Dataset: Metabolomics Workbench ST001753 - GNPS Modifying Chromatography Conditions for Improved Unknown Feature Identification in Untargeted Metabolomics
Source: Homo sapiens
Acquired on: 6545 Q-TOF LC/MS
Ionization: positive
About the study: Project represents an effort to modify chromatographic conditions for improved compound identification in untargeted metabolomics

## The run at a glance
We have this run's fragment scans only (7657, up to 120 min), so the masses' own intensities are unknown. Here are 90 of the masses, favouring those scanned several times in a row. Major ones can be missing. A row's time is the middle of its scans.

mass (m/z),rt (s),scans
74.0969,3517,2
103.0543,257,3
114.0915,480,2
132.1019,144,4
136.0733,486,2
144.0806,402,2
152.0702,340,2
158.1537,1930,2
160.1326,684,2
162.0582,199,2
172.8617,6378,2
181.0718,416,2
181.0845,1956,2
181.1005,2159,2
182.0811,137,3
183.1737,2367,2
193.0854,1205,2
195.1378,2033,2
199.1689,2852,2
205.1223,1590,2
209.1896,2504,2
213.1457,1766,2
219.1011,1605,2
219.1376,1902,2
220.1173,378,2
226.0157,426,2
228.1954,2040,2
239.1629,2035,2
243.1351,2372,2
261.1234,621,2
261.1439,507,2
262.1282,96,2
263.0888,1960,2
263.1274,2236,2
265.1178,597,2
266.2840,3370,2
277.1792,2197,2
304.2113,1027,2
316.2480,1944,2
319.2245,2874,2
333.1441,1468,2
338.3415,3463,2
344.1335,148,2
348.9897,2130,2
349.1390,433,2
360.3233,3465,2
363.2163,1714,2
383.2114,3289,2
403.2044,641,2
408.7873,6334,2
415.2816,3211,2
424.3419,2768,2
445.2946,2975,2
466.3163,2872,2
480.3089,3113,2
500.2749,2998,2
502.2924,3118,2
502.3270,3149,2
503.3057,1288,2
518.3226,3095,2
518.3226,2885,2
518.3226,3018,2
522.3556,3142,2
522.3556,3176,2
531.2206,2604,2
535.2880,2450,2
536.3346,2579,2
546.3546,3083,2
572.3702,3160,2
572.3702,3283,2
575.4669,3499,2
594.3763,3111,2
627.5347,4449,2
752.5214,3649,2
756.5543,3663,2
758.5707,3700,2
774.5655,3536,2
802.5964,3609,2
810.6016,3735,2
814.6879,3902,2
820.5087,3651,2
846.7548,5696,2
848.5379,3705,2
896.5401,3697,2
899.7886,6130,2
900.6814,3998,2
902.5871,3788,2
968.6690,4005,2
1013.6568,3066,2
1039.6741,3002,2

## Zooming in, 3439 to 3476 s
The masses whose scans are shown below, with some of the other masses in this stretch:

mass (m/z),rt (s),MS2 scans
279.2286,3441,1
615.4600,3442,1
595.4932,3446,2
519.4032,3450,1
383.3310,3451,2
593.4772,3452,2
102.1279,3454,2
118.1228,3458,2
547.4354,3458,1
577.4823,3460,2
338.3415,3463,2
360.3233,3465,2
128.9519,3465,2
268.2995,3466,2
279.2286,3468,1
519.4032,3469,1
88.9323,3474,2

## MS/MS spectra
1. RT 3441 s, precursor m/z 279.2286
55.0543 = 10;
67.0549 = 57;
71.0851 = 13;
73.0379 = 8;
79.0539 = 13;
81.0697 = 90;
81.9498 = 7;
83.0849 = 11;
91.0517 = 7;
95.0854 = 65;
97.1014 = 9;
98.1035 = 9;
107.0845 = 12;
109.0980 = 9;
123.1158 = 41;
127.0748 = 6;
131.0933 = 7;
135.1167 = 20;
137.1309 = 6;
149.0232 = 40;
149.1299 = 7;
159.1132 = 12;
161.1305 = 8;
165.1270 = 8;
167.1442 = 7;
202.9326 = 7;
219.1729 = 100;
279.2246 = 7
Small ions: 97.1014 C7H13+, 83.0849 C6H11+, 79.0539 C6H7+, 71.0851 C5H11+, 67.0549 C5H7+, 55.0543 C4H7+.

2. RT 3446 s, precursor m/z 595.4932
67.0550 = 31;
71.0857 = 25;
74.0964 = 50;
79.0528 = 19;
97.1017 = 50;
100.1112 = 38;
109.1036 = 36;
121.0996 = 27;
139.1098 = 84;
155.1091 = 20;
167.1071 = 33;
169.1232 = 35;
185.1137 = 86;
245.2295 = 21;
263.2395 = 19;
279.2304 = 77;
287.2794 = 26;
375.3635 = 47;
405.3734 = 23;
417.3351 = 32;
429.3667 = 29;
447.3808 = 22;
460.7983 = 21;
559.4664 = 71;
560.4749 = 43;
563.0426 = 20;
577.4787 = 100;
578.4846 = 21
Ion formula probably C36H67O6+.

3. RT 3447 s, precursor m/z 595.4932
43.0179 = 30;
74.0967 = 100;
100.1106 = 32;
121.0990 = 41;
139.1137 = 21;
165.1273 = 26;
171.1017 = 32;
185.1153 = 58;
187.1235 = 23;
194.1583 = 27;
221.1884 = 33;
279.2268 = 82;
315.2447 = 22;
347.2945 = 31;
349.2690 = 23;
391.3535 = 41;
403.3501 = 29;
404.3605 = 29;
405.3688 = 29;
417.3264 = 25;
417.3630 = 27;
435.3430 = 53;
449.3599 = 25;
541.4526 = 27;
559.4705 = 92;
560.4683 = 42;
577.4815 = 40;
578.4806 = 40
Ion formula probably C36H67O6+. A better scan would help confirm this. Much of the strong signal is not assigned to this ion.

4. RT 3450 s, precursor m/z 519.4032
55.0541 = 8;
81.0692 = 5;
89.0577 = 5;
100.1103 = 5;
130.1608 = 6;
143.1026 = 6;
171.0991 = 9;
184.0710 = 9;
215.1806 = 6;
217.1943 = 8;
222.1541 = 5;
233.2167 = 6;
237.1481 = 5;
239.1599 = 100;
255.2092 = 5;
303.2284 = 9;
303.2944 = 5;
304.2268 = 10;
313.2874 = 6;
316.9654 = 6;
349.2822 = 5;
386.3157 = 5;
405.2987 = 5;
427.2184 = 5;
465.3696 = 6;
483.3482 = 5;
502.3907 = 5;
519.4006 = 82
Ion formula probably C32H55O5+. Much of the strong signal is not assigned to this ion.

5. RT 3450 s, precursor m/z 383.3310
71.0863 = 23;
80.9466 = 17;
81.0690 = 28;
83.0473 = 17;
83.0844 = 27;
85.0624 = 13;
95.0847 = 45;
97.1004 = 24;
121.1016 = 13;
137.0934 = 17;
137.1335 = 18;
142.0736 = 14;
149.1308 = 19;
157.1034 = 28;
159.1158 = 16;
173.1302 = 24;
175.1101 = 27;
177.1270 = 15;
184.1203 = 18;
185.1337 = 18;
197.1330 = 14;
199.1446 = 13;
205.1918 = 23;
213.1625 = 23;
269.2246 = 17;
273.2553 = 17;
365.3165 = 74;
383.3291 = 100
The ion is C27H43O+.

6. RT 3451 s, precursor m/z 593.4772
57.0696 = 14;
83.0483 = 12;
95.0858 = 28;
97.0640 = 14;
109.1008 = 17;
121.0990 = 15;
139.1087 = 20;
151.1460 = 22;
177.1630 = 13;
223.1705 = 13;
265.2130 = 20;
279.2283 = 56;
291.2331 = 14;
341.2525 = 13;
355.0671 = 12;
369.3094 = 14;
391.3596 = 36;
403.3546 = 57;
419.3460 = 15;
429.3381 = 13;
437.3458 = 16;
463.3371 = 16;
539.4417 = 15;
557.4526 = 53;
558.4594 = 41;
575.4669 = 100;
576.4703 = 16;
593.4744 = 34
Ion formula probably C36H65O6+.

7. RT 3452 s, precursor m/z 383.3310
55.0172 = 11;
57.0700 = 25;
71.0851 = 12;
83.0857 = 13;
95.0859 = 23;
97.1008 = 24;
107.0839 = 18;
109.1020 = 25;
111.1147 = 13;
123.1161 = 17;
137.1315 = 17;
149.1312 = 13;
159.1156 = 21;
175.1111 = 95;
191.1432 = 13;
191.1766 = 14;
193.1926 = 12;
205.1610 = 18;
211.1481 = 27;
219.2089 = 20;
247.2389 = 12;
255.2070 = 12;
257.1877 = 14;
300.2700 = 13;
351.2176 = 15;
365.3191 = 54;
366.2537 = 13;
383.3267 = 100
Tentative formulas, best first: C27H43O+, score 0.95. If C27H43O+: fragment formulas: 365.3191 C27H41+, 211.1481 C16H19+, 191.1432 C13H19O+, 175.1111 C12H15O+, 159.1156 C12H15+, 149.1312 C11H17+, 137.1315 C10H17+, 123.1161 C9H15+, 97.1008 C7H13+, 95.0859 C7H11+, 83.0857 C6H11+, 71.0851 C5H11+, 57.0700 C4H9+, 55.0172 C3H3O+. Neutral losses: H2O to 365.3191.

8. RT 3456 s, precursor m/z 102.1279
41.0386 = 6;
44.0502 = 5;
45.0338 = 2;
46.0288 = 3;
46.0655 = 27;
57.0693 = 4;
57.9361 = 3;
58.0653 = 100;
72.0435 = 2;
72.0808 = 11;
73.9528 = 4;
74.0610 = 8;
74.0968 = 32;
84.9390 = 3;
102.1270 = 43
[M+H]+ of C6H15N; a weak lead is Triethylamine, CCN(CC)CC or something close to it. Confidence 0.50. Class: Organonitrogen compounds.
Peak formulas, by exact mass:
41.0386: C3H5+
44.0502: C2H6N+ loss of C4H10
46.0655: C2H8N+ loss of C4H8
57.0693: C4H9+ loss of C2H7N
58.0653: C3H8N+ loss of C3H8
72.0808: C4H10N+ loss of C2H6
74.0968: C4H12N+ loss of C2H4
102.1270: C6H16N+ (precursor)
Candidates for C6H15N [M+H]+, with the chance of each:
Triethylamine, CCN(CC)CC (47%)
not listed (53%)

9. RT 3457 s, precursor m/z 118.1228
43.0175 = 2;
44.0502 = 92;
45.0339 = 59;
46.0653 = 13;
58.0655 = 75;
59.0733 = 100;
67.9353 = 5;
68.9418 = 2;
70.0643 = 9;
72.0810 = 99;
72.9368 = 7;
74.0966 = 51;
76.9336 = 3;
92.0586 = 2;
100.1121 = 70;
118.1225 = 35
[M+H]+ of C6H15NO, probably N,N-Diethylethanolamine, CCN(CC)CCO. Confidence 0.80. Class: Organonitrogen compounds.
Peak formulas, by exact mass:
44.0502: C2H6N+ loss of C4H10O
45.0339: C2H5O+ loss of C4H11N
46.0653: C2H8N+ loss of C4H8O
58.0655: C3H8N+ loss of C3H8O
70.0643: C4H8N+
72.0810: C4H10N+ loss of C2H6O
74.0966: C4H12N+ loss of C2H4O
100.1121: C6H14N+ loss of H2O
118.1225: C6H16NO+ (precursor)
Candidates for C6H15NO [M+H]+, with the chance of each:
N,N-Diethylethanolamine, CCN(CC)CCO (80%)
not listed (20%)

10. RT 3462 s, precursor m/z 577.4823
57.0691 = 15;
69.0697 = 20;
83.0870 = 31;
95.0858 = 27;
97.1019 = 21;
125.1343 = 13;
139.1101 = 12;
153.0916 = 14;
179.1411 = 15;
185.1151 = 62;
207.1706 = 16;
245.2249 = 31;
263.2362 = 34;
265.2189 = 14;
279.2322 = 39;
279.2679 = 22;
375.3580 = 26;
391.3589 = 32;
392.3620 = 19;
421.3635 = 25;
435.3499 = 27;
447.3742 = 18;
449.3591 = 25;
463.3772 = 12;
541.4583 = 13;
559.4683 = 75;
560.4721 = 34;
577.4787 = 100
Ion formula probably C36H65O5+.

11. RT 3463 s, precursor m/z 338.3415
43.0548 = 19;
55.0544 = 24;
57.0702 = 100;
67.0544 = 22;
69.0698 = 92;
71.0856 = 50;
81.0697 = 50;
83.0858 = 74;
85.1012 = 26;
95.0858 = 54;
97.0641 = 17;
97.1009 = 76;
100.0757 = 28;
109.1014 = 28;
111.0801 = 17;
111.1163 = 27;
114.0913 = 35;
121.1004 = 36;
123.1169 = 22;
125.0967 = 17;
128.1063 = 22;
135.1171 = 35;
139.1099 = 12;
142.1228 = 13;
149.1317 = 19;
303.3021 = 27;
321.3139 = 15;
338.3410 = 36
C22H44NO+; most likely C22H43NO as [M+H]+. No structure assigned. Confidence 0.93.
Peak formulas, by exact mass:
43.0548: C3H7+
55.0544: C4H7+
57.0702: C4H9+
67.0544: C5H7+
69.0698: C5H9+
71.0856: C5H11+
81.0697: C6H9+
83.0858: C6H11+
85.1012: C6H13+
95.0858: C7H11+
97.0641: C6H9O+
97.1009: C7H13+
100.0757: C5H10NO+
109.1014: C8H13+
111.0801: C7H11O+
111.1163: C8H15+
114.0913: C6H12NO+
121.1004: C9H13+
123.1169: C9H15+
125.0967: C8H13O+
128.1063: C7H14NO+
135.1171: C10H15+
142.1228: C8H16NO+
149.1317: C11H17+
321.3139: C22H41O+ loss of NH3
338.3410: C22H44NO+ (precursor)

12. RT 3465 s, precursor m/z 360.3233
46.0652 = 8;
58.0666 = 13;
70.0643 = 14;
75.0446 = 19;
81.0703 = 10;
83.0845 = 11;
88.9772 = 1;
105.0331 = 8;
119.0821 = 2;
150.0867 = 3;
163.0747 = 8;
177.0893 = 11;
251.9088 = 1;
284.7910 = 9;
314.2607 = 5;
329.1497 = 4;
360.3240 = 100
Appears at about the same time as scan 11, and together they fit one molecule, C22H43NO, as [M+H]+ there and [M+Na]+ here. That would make the ion C22H43NNaO+.

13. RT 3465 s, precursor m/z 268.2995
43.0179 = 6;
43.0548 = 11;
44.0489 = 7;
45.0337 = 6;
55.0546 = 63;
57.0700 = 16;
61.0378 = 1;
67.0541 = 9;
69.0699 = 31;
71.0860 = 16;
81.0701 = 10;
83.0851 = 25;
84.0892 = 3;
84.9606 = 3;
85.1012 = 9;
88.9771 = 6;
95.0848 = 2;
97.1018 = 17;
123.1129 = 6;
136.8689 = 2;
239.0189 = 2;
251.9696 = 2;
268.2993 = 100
[M+H]+ of C18H37N; a weak lead is 2-dodecyl-6-methylpiperidine, CCCCCCCCCCCCC1CCCC(C)N1 or something close to it. Confidence 0.57. Class: Harmala alkaloids.
Peak formulas, by exact mass:
43.0548: C3H7+
44.0489: C2H6N+
55.0546: C4H7+
57.0700: C4H9+
67.0541: C5H7+
69.0699: C5H9+
71.0860: C5H11+
81.0701: C6H9+
83.0851: C6H11+
85.1012: C6H13+
97.1018: C7H13+
268.2993: C18H38N+ (precursor)

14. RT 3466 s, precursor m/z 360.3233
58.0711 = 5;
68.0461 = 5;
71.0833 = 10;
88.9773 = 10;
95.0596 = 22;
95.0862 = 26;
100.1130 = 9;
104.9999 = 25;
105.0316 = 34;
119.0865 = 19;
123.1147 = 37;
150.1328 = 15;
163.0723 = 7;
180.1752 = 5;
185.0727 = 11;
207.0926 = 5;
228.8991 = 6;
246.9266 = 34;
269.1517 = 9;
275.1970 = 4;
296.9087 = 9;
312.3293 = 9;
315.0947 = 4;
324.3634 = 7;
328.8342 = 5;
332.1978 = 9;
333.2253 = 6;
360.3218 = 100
Elutes with scan 11, and the two masses fit one molecule, C22H43NO, as [M+H]+ there and [M+Na]+ here. The ion is then C22H43NNaO+.

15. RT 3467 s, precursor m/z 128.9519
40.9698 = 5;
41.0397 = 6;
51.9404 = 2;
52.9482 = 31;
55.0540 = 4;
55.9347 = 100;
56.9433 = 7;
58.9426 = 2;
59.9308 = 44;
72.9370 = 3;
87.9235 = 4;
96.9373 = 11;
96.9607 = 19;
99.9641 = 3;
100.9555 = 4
Likely inorganic or metal-containing ion. Confidence 0.80.

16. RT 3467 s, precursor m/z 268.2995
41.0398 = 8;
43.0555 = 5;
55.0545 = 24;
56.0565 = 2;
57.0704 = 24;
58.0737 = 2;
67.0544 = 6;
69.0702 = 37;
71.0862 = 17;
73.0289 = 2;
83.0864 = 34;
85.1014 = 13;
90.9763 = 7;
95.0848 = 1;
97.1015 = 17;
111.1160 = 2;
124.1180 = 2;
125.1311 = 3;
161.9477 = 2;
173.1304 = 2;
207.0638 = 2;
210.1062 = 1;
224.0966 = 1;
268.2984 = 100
The ion is C18H38N+. Confidence 1.00. Class: Harmala alkaloids.
Peak formulas, by exact mass:
55.0545: C4H7+
57.0704: C4H9+
67.0544: C5H7+
69.0702: C5H9+
71.0862: C5H11+
85.1014: C6H13+
97.1015: C7H13+
111.1160: C8H15+
268.2984: C18H38N+ (precursor)

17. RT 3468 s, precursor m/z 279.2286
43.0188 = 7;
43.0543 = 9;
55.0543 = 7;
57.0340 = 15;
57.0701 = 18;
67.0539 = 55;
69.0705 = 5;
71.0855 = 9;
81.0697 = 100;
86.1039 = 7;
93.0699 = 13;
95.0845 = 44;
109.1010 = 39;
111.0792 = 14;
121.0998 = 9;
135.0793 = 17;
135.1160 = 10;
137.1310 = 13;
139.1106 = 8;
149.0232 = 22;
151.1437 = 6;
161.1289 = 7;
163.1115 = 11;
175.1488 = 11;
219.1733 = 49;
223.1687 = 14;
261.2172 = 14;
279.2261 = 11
Neutral losses: H2O to 261.2172. Small ions: 71.0855 C5H11+, 69.0705 C5H9+, 67.0539 C5H7+, 57.0701 C4H9+, 57.0340 C3H5O+, 55.0543 C4H7+, 43.0543 C3H7+.

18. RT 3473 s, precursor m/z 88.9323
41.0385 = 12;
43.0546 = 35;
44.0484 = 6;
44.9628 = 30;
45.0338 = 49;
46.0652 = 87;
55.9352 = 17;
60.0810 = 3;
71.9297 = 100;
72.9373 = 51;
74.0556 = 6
Likely iron adduct ion: FeHO2+. Confidence 0.97.

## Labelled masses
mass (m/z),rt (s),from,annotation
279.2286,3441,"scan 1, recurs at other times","unlabelled (perhaps background, or a peak's tail)"
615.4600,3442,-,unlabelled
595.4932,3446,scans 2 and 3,tentatively C36H67O6+
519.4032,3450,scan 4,tentatively C32H55O5+ (the spectrum may be mixed)
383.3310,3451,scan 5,probably C27H43O+
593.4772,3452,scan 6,tentatively C36H65O6+
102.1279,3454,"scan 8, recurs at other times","tentatively Triethylamine or an isomer, C6H15N [M+H]+, usually a lab contaminant (perhaps background, or a peak's tail)"
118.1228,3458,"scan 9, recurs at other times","likely N,N-Diethylethanolamine, C6H15NO [M+H]+, usually a lab contaminant (perhaps background, or a peak's tail)"
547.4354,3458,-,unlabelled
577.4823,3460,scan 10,tentatively C36H65O5+
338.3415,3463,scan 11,probably C22H43NO [M+H]+
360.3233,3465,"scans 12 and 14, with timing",probably [M+Na]+ of the molecule that gives 338.3415 (C22H43NO)
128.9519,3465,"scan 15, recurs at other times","probably an inorganic or metal-containing ion (perhaps background, or a peak's tail)"
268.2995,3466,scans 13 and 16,"tentatively 2-dodecyl-6-methylpiperidine or an isomer, C18H37N [M+H]+"
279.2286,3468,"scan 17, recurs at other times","unlabelled (perhaps background, or a peak's tail)"
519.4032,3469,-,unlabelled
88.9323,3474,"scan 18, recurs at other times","probably an iron adduct ion (perhaps background, or a peak's tail)"

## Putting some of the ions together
- At 3463 s, 2 masses probably come from one molecule, C22H43NO: 338.3415 [M+H]+ and 360.3233 [M+Na]+.